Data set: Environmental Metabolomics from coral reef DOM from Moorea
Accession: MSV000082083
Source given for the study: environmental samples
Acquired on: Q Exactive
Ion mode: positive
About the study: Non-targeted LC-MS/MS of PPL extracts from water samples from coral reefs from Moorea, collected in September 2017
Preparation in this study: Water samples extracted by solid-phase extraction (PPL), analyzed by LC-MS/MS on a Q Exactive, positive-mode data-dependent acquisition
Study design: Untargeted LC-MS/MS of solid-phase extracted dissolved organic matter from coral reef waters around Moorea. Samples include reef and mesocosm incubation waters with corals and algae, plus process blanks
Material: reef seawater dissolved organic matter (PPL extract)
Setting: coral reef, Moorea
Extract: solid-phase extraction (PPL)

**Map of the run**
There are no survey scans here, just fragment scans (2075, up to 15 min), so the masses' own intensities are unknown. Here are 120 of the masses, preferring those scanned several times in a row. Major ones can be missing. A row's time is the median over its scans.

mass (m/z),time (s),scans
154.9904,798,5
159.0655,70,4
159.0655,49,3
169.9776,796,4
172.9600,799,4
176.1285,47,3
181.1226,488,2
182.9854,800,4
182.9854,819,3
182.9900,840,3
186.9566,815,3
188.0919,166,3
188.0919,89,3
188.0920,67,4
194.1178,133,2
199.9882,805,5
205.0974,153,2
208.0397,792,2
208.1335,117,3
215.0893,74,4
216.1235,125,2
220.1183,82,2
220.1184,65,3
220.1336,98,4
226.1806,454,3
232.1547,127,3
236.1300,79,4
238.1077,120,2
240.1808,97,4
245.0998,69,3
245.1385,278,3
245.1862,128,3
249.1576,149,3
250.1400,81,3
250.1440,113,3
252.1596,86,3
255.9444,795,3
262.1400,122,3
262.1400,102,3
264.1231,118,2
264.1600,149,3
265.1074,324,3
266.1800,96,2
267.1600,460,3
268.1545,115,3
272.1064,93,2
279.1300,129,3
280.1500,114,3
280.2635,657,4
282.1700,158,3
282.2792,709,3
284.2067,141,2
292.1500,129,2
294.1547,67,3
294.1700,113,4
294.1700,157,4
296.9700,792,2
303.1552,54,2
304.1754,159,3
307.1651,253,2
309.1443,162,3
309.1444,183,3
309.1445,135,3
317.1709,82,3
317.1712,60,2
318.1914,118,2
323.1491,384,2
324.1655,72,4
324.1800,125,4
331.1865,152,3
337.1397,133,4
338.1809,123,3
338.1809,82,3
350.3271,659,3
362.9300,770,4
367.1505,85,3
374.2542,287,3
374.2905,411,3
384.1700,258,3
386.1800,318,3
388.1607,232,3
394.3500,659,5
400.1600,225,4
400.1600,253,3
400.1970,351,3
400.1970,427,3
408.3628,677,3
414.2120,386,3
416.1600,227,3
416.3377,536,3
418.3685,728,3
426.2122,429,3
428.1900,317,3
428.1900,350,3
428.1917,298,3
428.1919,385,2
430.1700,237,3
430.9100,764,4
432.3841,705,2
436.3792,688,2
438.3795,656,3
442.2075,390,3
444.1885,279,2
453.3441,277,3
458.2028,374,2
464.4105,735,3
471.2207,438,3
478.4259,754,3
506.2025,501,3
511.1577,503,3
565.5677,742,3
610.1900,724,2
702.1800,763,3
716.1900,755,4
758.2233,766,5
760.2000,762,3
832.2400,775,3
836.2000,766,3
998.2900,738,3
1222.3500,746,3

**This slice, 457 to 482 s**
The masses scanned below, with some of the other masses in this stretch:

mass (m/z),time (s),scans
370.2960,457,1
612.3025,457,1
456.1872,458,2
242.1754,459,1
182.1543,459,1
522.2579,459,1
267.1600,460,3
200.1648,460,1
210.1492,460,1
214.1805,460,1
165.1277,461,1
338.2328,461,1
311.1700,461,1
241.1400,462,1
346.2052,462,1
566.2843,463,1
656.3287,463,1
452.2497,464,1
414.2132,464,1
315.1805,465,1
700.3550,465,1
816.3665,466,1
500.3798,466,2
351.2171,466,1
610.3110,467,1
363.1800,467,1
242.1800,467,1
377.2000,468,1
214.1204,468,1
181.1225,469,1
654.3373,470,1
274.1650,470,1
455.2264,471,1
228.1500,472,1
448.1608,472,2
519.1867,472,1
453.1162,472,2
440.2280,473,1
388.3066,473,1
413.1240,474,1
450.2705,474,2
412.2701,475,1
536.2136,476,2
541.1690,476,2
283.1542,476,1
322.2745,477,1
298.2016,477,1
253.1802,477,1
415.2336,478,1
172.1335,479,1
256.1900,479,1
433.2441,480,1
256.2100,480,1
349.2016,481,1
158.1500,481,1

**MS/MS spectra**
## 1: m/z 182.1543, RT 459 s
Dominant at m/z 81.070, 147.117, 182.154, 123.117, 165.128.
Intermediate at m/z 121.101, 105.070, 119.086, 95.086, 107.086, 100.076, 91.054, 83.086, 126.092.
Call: Ion formula C11H20NO+; adduct and structure open. (p = 0.99).
Peak assignments:
  182.154: C11H20NO+ (precursor)
  165.128: C11H17O+ (NH3 lost)
  147.117: C11H15+ (H2O + NH3 lost)
  126.092: C7H12NO+ (C4H8 lost)
  123.117: C9H15+ (C2H5NO lost)
  121.101: C9H13+ (C2H7NO lost)
  119.086: C9H11+
  107.086: C8H11+ (C3H9NO lost)
  105.070: C8H9+
  100.076: C5H10NO+ (C6H10 lost)
  95.086: C7H11+ (C4H9NO lost)
  91.054: C7H7+
  83.086: C6H11+ (C5H9NO lost)
  81.070: C6H9+ (C5H11NO lost)

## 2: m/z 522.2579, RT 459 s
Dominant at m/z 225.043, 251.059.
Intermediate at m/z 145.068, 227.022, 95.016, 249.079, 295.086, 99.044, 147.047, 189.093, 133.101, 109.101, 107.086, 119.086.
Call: Fragments with one fitting formula: 133.101 C10H13+, 119.086 C9H11+, 109.101 C8H13+, 107.086 C8H11+, 99.044 C5H7O2+. No confident formula. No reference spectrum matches.

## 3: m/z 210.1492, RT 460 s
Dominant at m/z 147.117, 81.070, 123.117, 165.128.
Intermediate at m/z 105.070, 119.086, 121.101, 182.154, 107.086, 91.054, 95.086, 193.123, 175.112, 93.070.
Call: Ion formula C12H20NO2+; adduct and structure open. (p = 1.00).
Peak assignments:
  193.123: C12H17O2+ (NH3 lost)
  182.154: C11H20NO+ (CO lost)
  175.112: C12H15O+ (H2O + NH3 lost)
  165.128: C11H17O+ (CH3NO lost)
  147.117: C11H15+ (CH5NO2 lost)
  123.117: C9H15+ (C3H5NO2 lost)
  121.101: C9H13+ (C3H7NO2 lost)
  119.086: C9H11+ (C3H9NO2 lost)
  107.086: C8H11+ (C4H9NO2 lost)
  105.070: C8H9+ (C4H11NO2 lost)
  95.086: C7H11+ (C5H9NO2 lost)
  93.070: C7H9+ (C5H11NO2 lost)
  91.054: C7H7+ (C5H13NO2 lost)
  81.070: C6H9+ (C6H11NO2 lost)

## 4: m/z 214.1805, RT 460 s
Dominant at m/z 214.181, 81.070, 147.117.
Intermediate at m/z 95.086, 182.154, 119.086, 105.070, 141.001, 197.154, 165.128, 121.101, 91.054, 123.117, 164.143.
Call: Ion formula C12H24NO2+; adduct and structure open. (p = 1.00).
Peak assignments:
  214.181: C12H24NO2+ (precursor)
  197.154: C12H21O2+ (NH3 lost)
  182.154: C11H20NO+ (CH4O lost)
  165.128: C11H17O+
  164.143: C11H18N+
  147.117: C11H15+
  123.117: C9H15+ (C3H9NO2 lost)
  121.101: C9H13+
  119.086: C9H11+
  105.070: C8H9+
  95.086: C7H11+ (C5H13NO2 lost)
  91.054: C7H7+
  81.070: C6H9+ (C6H15NO2 lost)

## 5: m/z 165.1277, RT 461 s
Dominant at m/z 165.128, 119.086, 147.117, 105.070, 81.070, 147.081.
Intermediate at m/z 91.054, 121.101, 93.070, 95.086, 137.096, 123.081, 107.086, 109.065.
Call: Ion formula C11H17O+; adduct and structure open. (p = 1.00). Likely class: Organooxygen compounds.
Peak assignments:
  165.128: C11H17O+ (precursor)
  147.117: C11H15+ (H2O lost)
  137.096: C9H13O+ (C2H4 lost)
  123.081: C8H11O+ (C3H6 lost)
  121.101: C9H13+ (C2H4O lost)
  119.086: C9H11+ (C2H6O lost)
  109.065: C7H9O+ (C4H8 lost)
  107.086: C8H11+ (C3H6O lost)
  105.070: C8H9+ (C3H8O lost)
  95.086: C7H11+ (C4H6O lost)
  93.070: C7H9+ (C4H8O lost)
  91.054: C7H7+ (C4H10O lost)
  81.070: C6H9+ (C5H8O lost)

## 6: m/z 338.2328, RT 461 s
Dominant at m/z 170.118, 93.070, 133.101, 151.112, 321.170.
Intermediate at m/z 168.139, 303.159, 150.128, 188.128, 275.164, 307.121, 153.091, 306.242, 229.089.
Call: Ion formula C19H32NO4+; adduct and structure open. (p = 0.99).
Peak assignments:
  275.164: C17H23O3+
  188.128: C9H18NO3+ (C10H14O lost)
  170.118: C9H16NO2+ (C10H16O2 lost)
  168.139: C10H18NO+ (C9H14O3 lost)
  153.091: C9H13O2+ (C10H19NO2 lost)
  151.112: C10H15O+ (C9H17NO3 lost)
  150.128: C10H16N+ (C9H16O4 lost)
  133.101: C10H13+
  93.070: C7H9+

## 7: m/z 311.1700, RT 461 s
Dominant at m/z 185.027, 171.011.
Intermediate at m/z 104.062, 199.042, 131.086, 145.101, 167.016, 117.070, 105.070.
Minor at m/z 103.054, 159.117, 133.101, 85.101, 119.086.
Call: Ion formula probably C13H27O8+. This spectrum alone may not be enough to confirm it. Some main peaks are unassigned, so the spectrum may be mixed.

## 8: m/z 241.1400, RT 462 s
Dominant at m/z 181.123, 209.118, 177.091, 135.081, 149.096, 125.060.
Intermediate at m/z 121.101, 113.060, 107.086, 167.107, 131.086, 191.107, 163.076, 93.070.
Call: No confident formula. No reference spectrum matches.

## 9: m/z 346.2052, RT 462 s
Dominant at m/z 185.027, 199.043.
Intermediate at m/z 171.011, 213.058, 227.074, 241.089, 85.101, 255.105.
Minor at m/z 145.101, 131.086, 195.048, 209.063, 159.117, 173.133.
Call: Ion formula probably C17H32NO4S+. (p = 0.75).
Peak assignments:
  185.027: C8H9O3S+
  173.133: C13H17+
  171.011: C7H7O3S+
  159.117: C12H15+
  145.101: C11H13+
  131.086: C10H11+
  85.101: C6H13+

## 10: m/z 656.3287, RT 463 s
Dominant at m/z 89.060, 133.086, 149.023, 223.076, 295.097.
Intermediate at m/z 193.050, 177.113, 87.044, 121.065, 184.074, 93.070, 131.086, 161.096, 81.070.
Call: Fragments with one fitting formula: 133.086 C6H13O3+, 131.086 C10H11+, 121.065 C8H9O+, 93.070 C7H9+, 89.060 C4H9O2+, 87.044 C4H7O2+, 81.070 C6H9+. Commonly read as 133.086 (polyethylene glycol unit), 89.060 (polyethylene glycol unit), though other structures fit. No confident formula. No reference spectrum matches.

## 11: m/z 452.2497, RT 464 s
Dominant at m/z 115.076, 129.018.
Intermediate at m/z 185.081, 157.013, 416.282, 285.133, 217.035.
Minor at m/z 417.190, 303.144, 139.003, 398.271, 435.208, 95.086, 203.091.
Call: Likely formula C20H34O10 ([M+NH4]+, ion C20H38NO10+). (p = 0.97).
Peak assignments:
  303.144: C14H23O7+ (C6H15NO3 lost)
  217.035: C8H9O7+
  203.091: C9H15O5+
  185.081: C9H13O4+
  157.013: C6H5O5+
  129.018: C5H5O4+
  115.076: C6H11O2+
  95.086: C7H11+

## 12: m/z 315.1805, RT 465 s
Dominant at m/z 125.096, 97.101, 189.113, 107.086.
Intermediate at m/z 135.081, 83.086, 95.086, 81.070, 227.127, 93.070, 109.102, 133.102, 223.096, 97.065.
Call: Likely formula C16H26O6 ([M+H]+, ion C16H27O6+). (p = 0.70).
Peak assignments:
  227.127: C12H19O4+ (C4H8O2 lost)
  189.113: C9H17O4+ (C7H10O2 lost)
  135.081: C9H11O+ (C7H16O5 lost)
  133.102: C10H13+ (C6H14O6 lost)
  125.096: C8H13O+ (C8H14O5 lost)
  109.102: C8H13+
  107.086: C8H11+
  97.101: C7H13+
  97.065: C6H9O+
  95.086: C7H11+
  93.070: C7H9+
  83.086: C6H11+
  81.070: C6H9+

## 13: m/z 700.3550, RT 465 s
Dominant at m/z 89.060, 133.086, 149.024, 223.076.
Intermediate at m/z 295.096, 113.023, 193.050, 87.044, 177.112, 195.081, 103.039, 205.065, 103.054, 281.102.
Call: Formula candidates: C34H54NO14+ 0.70. The first would be C34H50O14 as [M+NH4]+. Assuming C34H54NO14+: fragment formulas: 295.096 C18H15O4+, 281.102 C14H17O6+, 223.076 C15H11O2+, 205.065 C15H9O+, 195.081 C14H11O+, 193.050 C10H9O4+, 177.112 C8H17O4+, 149.024 C8H5O3+, 133.086 C6H13O3+, 113.023 C5H5O3+, 103.054 C8H7+, 103.039 C4H7O3+, 89.060 C4H9O2+, 87.044 C4H7O2+. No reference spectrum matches.

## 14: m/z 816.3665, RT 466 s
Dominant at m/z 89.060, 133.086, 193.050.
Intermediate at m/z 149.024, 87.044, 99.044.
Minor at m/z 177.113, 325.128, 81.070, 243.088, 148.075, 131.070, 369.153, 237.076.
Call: Fragments with one fitting formula: 133.086 C6H13O3+, 131.070 C6H11O3+, 99.044 C5H7O2+, 89.060 C4H9O2+, 87.044 C4H7O2+, 81.070 C6H9+. Commonly read as 133.086 (polyethylene glycol unit), 89.060 (polyethylene glycol unit), though other structures fit. No confident formula. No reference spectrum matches.

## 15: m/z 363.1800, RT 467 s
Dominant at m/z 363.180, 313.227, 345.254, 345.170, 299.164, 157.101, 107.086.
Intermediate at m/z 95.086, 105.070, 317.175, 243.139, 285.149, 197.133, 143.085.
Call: Ion formula probably C20H27O6+. (p = 0.86).
Peak assignments:
  363.180: C20H27O6+ (precursor)
  345.170: C20H25O5+ (H2O lost)
  317.175: C19H25O4+ (CH2O2 lost)
  299.164: C19H23O3+ (CH2O2 + H2O lost)
  285.149: C18H21O3+ (C2H6O3 lost)
  243.139: C16H19O2+ (C4H8O4 lost)
  197.133: C15H17+ (C5H10O6 lost)
  157.101: C12H13+
  143.085: C11H11+
  107.086: C8H11+
  105.070: C8H9+
  95.086: C7H11+

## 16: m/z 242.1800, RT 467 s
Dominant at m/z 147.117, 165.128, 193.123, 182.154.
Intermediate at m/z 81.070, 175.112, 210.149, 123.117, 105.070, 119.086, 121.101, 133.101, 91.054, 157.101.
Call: No confident formula. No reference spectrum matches.

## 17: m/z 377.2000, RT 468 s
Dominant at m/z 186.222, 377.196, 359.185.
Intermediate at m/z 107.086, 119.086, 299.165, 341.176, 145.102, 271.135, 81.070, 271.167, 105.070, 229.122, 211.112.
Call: Fragments with one fitting formula: 119.086 C9H11+, 107.086 C8H11+, 105.070 C8H9+, 81.070 C6H9+. No confident formula. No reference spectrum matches.

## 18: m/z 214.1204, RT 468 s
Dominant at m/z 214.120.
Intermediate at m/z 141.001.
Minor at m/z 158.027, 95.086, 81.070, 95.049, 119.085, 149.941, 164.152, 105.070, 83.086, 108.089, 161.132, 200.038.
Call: Ion formula C12H17NNaO+; adduct and structure open. This ion alone may not settle the call.

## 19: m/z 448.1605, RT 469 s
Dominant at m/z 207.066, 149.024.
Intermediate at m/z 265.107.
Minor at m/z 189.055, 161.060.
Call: Ion formula C22H26NO9+; adduct and structure open. (p = 1.00).
Peak assignments:
  265.107: C14H17O5+ (C8H9NO4 lost)
  207.066: C11H11O4+
  149.024: C8H5O3+

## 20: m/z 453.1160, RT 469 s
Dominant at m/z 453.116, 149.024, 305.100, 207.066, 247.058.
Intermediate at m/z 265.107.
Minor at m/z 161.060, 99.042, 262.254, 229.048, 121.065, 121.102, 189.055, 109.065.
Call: Likely formula C22H22O9 ([M+Na]+, ion C22H22NaO9+). (p = 0.99).
Peak assignments:
  453.116: C22H22NaO9+ (precursor)
  305.100: C14H18NaO6+ (C8H4O3 lost)
  265.107: C14H17O5+ (C8H5NaO4 lost)
  247.058: C11H12NaO5+
  229.048: C11H10NaO4+
  207.066: C11H11O4+
  161.060: C10H9O2+
  149.024: C8H5O3+
  99.042: C3H8NaO2+

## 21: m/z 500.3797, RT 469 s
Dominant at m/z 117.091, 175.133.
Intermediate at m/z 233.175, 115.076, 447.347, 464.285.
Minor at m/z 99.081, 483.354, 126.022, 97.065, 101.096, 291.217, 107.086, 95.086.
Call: [M+NH4]+ of C24H50O9, probably PPG (8), CC(O)COC(C)COC(C)COC(C)COC(C)COC(C)COC(C)COC(C)CO. (p = 0.74).
Peak assignments:
  483.354: C24H51O9+ (NH3 lost)
  233.175: C12H25O4+
  175.133: C9H19O3+
  117.091: C6H13O2+
  115.076: C6H11O2+
  99.081: C6H11O+
Chance of each structure for C24H50O9 [M+NH4]+:
  PPG (8), CC(O)COC(C)COC(C)COC(C)COC(C)COC(C)COC(C)COC(C)CO (74%)
  OCCCOCCCOCCCOCCCOCCCOCCCOCCCOCCCO (5%)
  CC(O)COC(C)COC(C)COC(C)COCC(C)OCC(C)OCC(C)OCC(C)O (4%)
  none of these (17%)

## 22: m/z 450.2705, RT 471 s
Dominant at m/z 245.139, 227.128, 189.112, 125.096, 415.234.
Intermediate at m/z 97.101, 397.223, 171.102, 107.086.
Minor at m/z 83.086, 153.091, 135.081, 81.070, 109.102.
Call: Ion formula probably C21H40NO9+.
Peak assignments:
  415.234: C21H35O8+ (H2O + NH3 lost)
  397.223: C21H33O7+ (2 H2O + NH3 lost)
  245.139: C12H21O5+
  227.128: C12H19O4+
  189.112: C9H17O4+
  171.102: C9H15O3+
  153.091: C9H13O2+
  135.081: C9H11O+
  125.096: C8H13O+
  107.086: C8H11+
  97.101: C7H13+
  83.086: C6H11+

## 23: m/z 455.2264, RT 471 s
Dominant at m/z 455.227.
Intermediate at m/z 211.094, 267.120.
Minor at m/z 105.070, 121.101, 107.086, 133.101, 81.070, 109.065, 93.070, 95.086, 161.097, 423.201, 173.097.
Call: Ion formula C21H36NaO9+; adduct and structure open. This scan alone may not settle the call. (p = 0.94).
Peak assignments:
  455.227: C21H36NaO9+ (precursor)
  267.120: C12H20NaO5+ (C9H16O4 lost)
  211.094: C9H16NaO4+
  173.097: C12H13O+
  161.097: C11H13O+
  133.101: C10H13+
  121.101: C9H13+
  109.065: C7H9O+
  107.086: C8H11+
  105.070: C8H9+
  95.086: C7H11+
  93.070: C7H9+
  81.070: C6H9+

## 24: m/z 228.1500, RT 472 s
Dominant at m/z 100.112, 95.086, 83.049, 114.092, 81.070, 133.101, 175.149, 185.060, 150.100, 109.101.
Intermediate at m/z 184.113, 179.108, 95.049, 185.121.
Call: Ion formula probably C14H18N3+. This scan alone may not settle the call.

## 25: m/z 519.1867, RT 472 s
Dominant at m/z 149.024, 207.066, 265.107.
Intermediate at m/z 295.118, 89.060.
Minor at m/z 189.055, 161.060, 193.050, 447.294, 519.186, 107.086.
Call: Likely formula C26H30O11 ([M+H]+, ion C26H31O11+). (p = 0.86).
Peak assignments:
  519.186: C26H31O11+ (precursor)
  295.118: C15H19O6+
  265.107: C14H17O5+
  207.066: C11H11O4+
  193.050: C10H9O4+
  189.055: C11H9O3+
  161.060: C10H9O2+
  149.024: C8H5O3+
  89.060: C4H9O2+

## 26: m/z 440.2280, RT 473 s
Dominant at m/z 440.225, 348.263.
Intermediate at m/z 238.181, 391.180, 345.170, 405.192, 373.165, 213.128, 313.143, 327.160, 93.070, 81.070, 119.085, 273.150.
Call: Neutral losses: H2O + NH3 to 405.192. Fragments with one fitting formula: 119.085 C9H11+, 93.070 C7H9+, 81.070 C6H9+. No confident formula. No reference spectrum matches.

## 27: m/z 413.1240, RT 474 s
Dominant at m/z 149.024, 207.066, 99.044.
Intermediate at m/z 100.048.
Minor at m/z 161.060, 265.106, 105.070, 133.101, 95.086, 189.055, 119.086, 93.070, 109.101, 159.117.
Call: Elutes with scan 20, and the two masses fit one molecule, C22H22O9, as [M+Na]+ there and [M+H-H2O]+ here. That would make the ion C22H21O8+.
Peak assignments:
  207.066: C11H11O4+
  161.060: C10H9O2+
  149.024: C8H5O3+
  99.044: C5H7O2+

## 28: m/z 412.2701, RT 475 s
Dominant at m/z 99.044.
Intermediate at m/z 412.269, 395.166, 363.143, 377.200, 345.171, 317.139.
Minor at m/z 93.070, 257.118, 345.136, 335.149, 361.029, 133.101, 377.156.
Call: Ion formula probably C22H38NO6+. (p = 0.79).
Peak assignments:
  412.269: C22H38NO6+ (precursor)
  133.101: C10H13+
  99.044: C5H7O2+
  93.070: C7H9+

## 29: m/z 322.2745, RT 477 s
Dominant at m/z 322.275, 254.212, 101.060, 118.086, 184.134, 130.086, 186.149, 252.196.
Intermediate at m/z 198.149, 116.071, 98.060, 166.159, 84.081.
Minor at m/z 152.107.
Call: Ion formula C20H36NO2+; adduct and structure open. (p = 0.95).
Peak assignments:
  322.275: C20H36NO2+ (precursor)
  254.212: C15H28NO2+ (C5H8 lost)
  252.196: C15H26NO2+ (C5H10 lost)
  198.149: C11H20NO2+ (C9H16 lost)
  186.149: C10H20NO2+ (C10H16 lost)
  184.134: C10H18NO2+ (C10H18 lost)
  166.159: C11H20N+ (C9H16O2 lost)
  152.107: C9H14NO+ (C11H22O lost)
  130.086: C6H12NO2+ (C14H24 lost)
  118.086: C5H12NO2+
  116.071: C5H10NO2+
  101.060: C5H9O2+
  98.060: C5H8NO+
  84.081: C5H10N+

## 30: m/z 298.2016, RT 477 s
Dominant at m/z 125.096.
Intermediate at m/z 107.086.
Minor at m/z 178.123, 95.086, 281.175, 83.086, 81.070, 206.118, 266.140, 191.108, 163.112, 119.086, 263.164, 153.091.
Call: Ion formula C16H28NO4+; adduct and structure open. (p = 0.99).
Peak assignments:
  281.175: C16H25O4+ (NH3 lost)
  263.164: C16H23O3+ (H2O + NH3 lost)
  178.123: C11H16NO+ (C5H12O3 lost)
  163.112: C11H15O+ (C5H13NO3 lost)
  153.091: C9H13O2+ (C7H15NO2 lost)
  125.096: C8H13O+ (C8H15NO3 lost)
  119.086: C9H11+ (C7H17NO4 lost)
  107.086: C8H11+ (C8H17NO4 lost)
  95.086: C7H11+
  83.086: C6H11+
  81.070: C6H9+

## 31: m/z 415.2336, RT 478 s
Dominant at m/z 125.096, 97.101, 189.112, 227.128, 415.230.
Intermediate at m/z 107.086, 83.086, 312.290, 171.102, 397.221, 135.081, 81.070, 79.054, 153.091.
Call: Ion formula C21H35O8+; adduct and structure open. (p = 0.94).
Peak assignments:
  415.230: C21H35O8+ (precursor)
  397.221: C21H33O7+ (H2O lost)
  227.128: C12H19O4+ (C9H16O4 lost)
  189.112: C9H17O4+
  171.102: C9H15O3+
  153.091: C9H13O2+
  135.081: C9H11O+
  125.096: C8H13O+
  107.086: C8H11+
  97.101: C7H13+
  83.086: C6H11+
  81.070: C6H9+
  79.054: C6H7+

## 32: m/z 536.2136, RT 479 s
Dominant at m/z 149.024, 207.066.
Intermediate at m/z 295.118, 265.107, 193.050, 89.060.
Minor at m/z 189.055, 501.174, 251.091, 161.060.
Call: Elutes with scan 25, and together they fit one molecule, C26H30O11, as [M+H]+ there and [M+NH4]+ here. So this ion is probably C26H34NO11+.
Peak assignments:
  501.174: C26H29O10+ (H2O + NH3 lost)
  295.118: C15H19O6+
  265.107: C14H17O5+
  251.091: C13H15O5+
  207.066: C11H11O4+
  193.050: C10H9O4+
  189.055: C11H9O3+
  149.024: C8H5O3+
  89.060: C4H9O2+

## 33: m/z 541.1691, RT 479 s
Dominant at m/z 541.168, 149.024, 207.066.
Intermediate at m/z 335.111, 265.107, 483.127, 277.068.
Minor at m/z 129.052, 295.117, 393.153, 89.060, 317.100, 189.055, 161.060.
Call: Appears at about the same time as scan 25, and together they fit one molecule, C26H30O11, as [M+H]+ there and [M+Na]+ here. So this ion is probably C26H30NaO11+.
Peak assignments:
  541.168: C26H30NaO11+ (precursor)
  483.127: C23H24NaO10+ (C3H6O lost)
  393.153: C18H26NaO8+ (C8H4O3 lost)
  335.111: C15H20NaO7+
  317.100: C15H18NaO6+
  295.117: C15H19O6+
  277.068: C12H14NaO6+
  265.107: C14H17O5+
  207.066: C11H11O4+
  189.055: C11H9O3+
  161.060: C10H9O2+
  149.024: C8H5O3+
  129.052: C4H10NaO3+
  89.060: C4H9O2+

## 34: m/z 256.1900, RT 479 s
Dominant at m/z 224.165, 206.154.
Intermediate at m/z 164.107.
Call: Likely formula C14H25NO3 ([M+H]+, ion C14H26NO3+). (p = 0.96).
Peak assignments:
  224.165: C13H22NO2+ (CH4O lost)
  206.154: C13H20NO+

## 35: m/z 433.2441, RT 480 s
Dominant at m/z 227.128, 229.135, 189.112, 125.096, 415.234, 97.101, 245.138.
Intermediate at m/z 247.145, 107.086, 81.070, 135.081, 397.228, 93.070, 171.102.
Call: Reads as magnesium adduct ion (MgC18H39N3O5S+). (p = 0.54)

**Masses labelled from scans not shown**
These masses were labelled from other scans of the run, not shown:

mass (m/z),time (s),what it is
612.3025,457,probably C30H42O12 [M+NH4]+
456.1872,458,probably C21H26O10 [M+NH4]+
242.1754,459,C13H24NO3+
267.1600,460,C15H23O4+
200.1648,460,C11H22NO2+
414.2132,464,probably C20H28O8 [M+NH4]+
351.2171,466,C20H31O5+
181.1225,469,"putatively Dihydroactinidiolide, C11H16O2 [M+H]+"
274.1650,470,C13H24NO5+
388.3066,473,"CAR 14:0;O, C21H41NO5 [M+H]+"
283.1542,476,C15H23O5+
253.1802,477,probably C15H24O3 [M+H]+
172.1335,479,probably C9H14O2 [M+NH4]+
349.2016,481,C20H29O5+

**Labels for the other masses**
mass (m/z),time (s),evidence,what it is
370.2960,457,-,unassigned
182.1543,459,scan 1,C11H20NO+
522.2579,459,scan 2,unassigned
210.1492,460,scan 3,C12H20NO2+
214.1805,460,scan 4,C12H24NO2+
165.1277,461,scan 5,C11H17O+
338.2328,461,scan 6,C19H32NO4+
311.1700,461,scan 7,tentatively C13H27O8+ (the spectrum may be mixed)
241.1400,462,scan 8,unassigned
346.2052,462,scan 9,tentatively C17H32NO4S+
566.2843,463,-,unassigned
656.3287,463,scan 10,unassigned
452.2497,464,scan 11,probably C20H34O10 [M+NH4]+
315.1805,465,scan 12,probably C16H26O6 [M+H]+
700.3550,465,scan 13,unassigned
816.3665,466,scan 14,unassigned
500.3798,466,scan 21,"likely PPG (8), C24H50O9 [M+NH4]+, usually a lab contaminant"
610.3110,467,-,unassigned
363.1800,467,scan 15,tentatively C20H27O6+
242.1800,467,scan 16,unassigned
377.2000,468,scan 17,unassigned
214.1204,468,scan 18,probably C12H17NNaO+
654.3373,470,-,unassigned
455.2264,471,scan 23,probably C21H36NaO9+
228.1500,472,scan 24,tentatively C14H18N3+
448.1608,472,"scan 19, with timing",probably [M+NH4]+ of the molecule that gives 453.1162 (C22H22O9)
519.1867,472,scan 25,probably C26H30O11 [M+H]+
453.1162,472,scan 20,probably C22H22O9 [M+Na]+
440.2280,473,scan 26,unassigned
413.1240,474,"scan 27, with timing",probably [M+H-H2O]+ of the molecule that gives 453.1162 (C22H22O9)
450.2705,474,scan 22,tentatively C21H40NO9+
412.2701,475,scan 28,tentatively C22H38NO6+
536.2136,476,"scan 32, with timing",probably [M+NH4]+ of the molecule that gives 519.1867 (C26H30O11)
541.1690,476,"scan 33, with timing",probably [M+Na]+ of the molecule that gives 519.1867 (C26H30O11)
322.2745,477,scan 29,C20H36NO2+
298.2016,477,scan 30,C16H28NO4+
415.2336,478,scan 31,C21H35O8+
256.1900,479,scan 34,probably C14H25NO3 [M+H]+
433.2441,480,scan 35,probably a magnesium adduct ion
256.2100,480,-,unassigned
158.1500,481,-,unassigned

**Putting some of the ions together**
- At 472 s, 3 masses probably come from one molecule, C26H30O11: 519.1867 [M+H]+, 541.1690 [M+Na]+ and 536.2136 [M+NH4]+.
- At 472 s, 3 masses probably come from one molecule, C22H22O9: 453.1162 [M+Na]+, 448.1608 [M+NH4]+ and 413.1240 [M+H-H2O]+.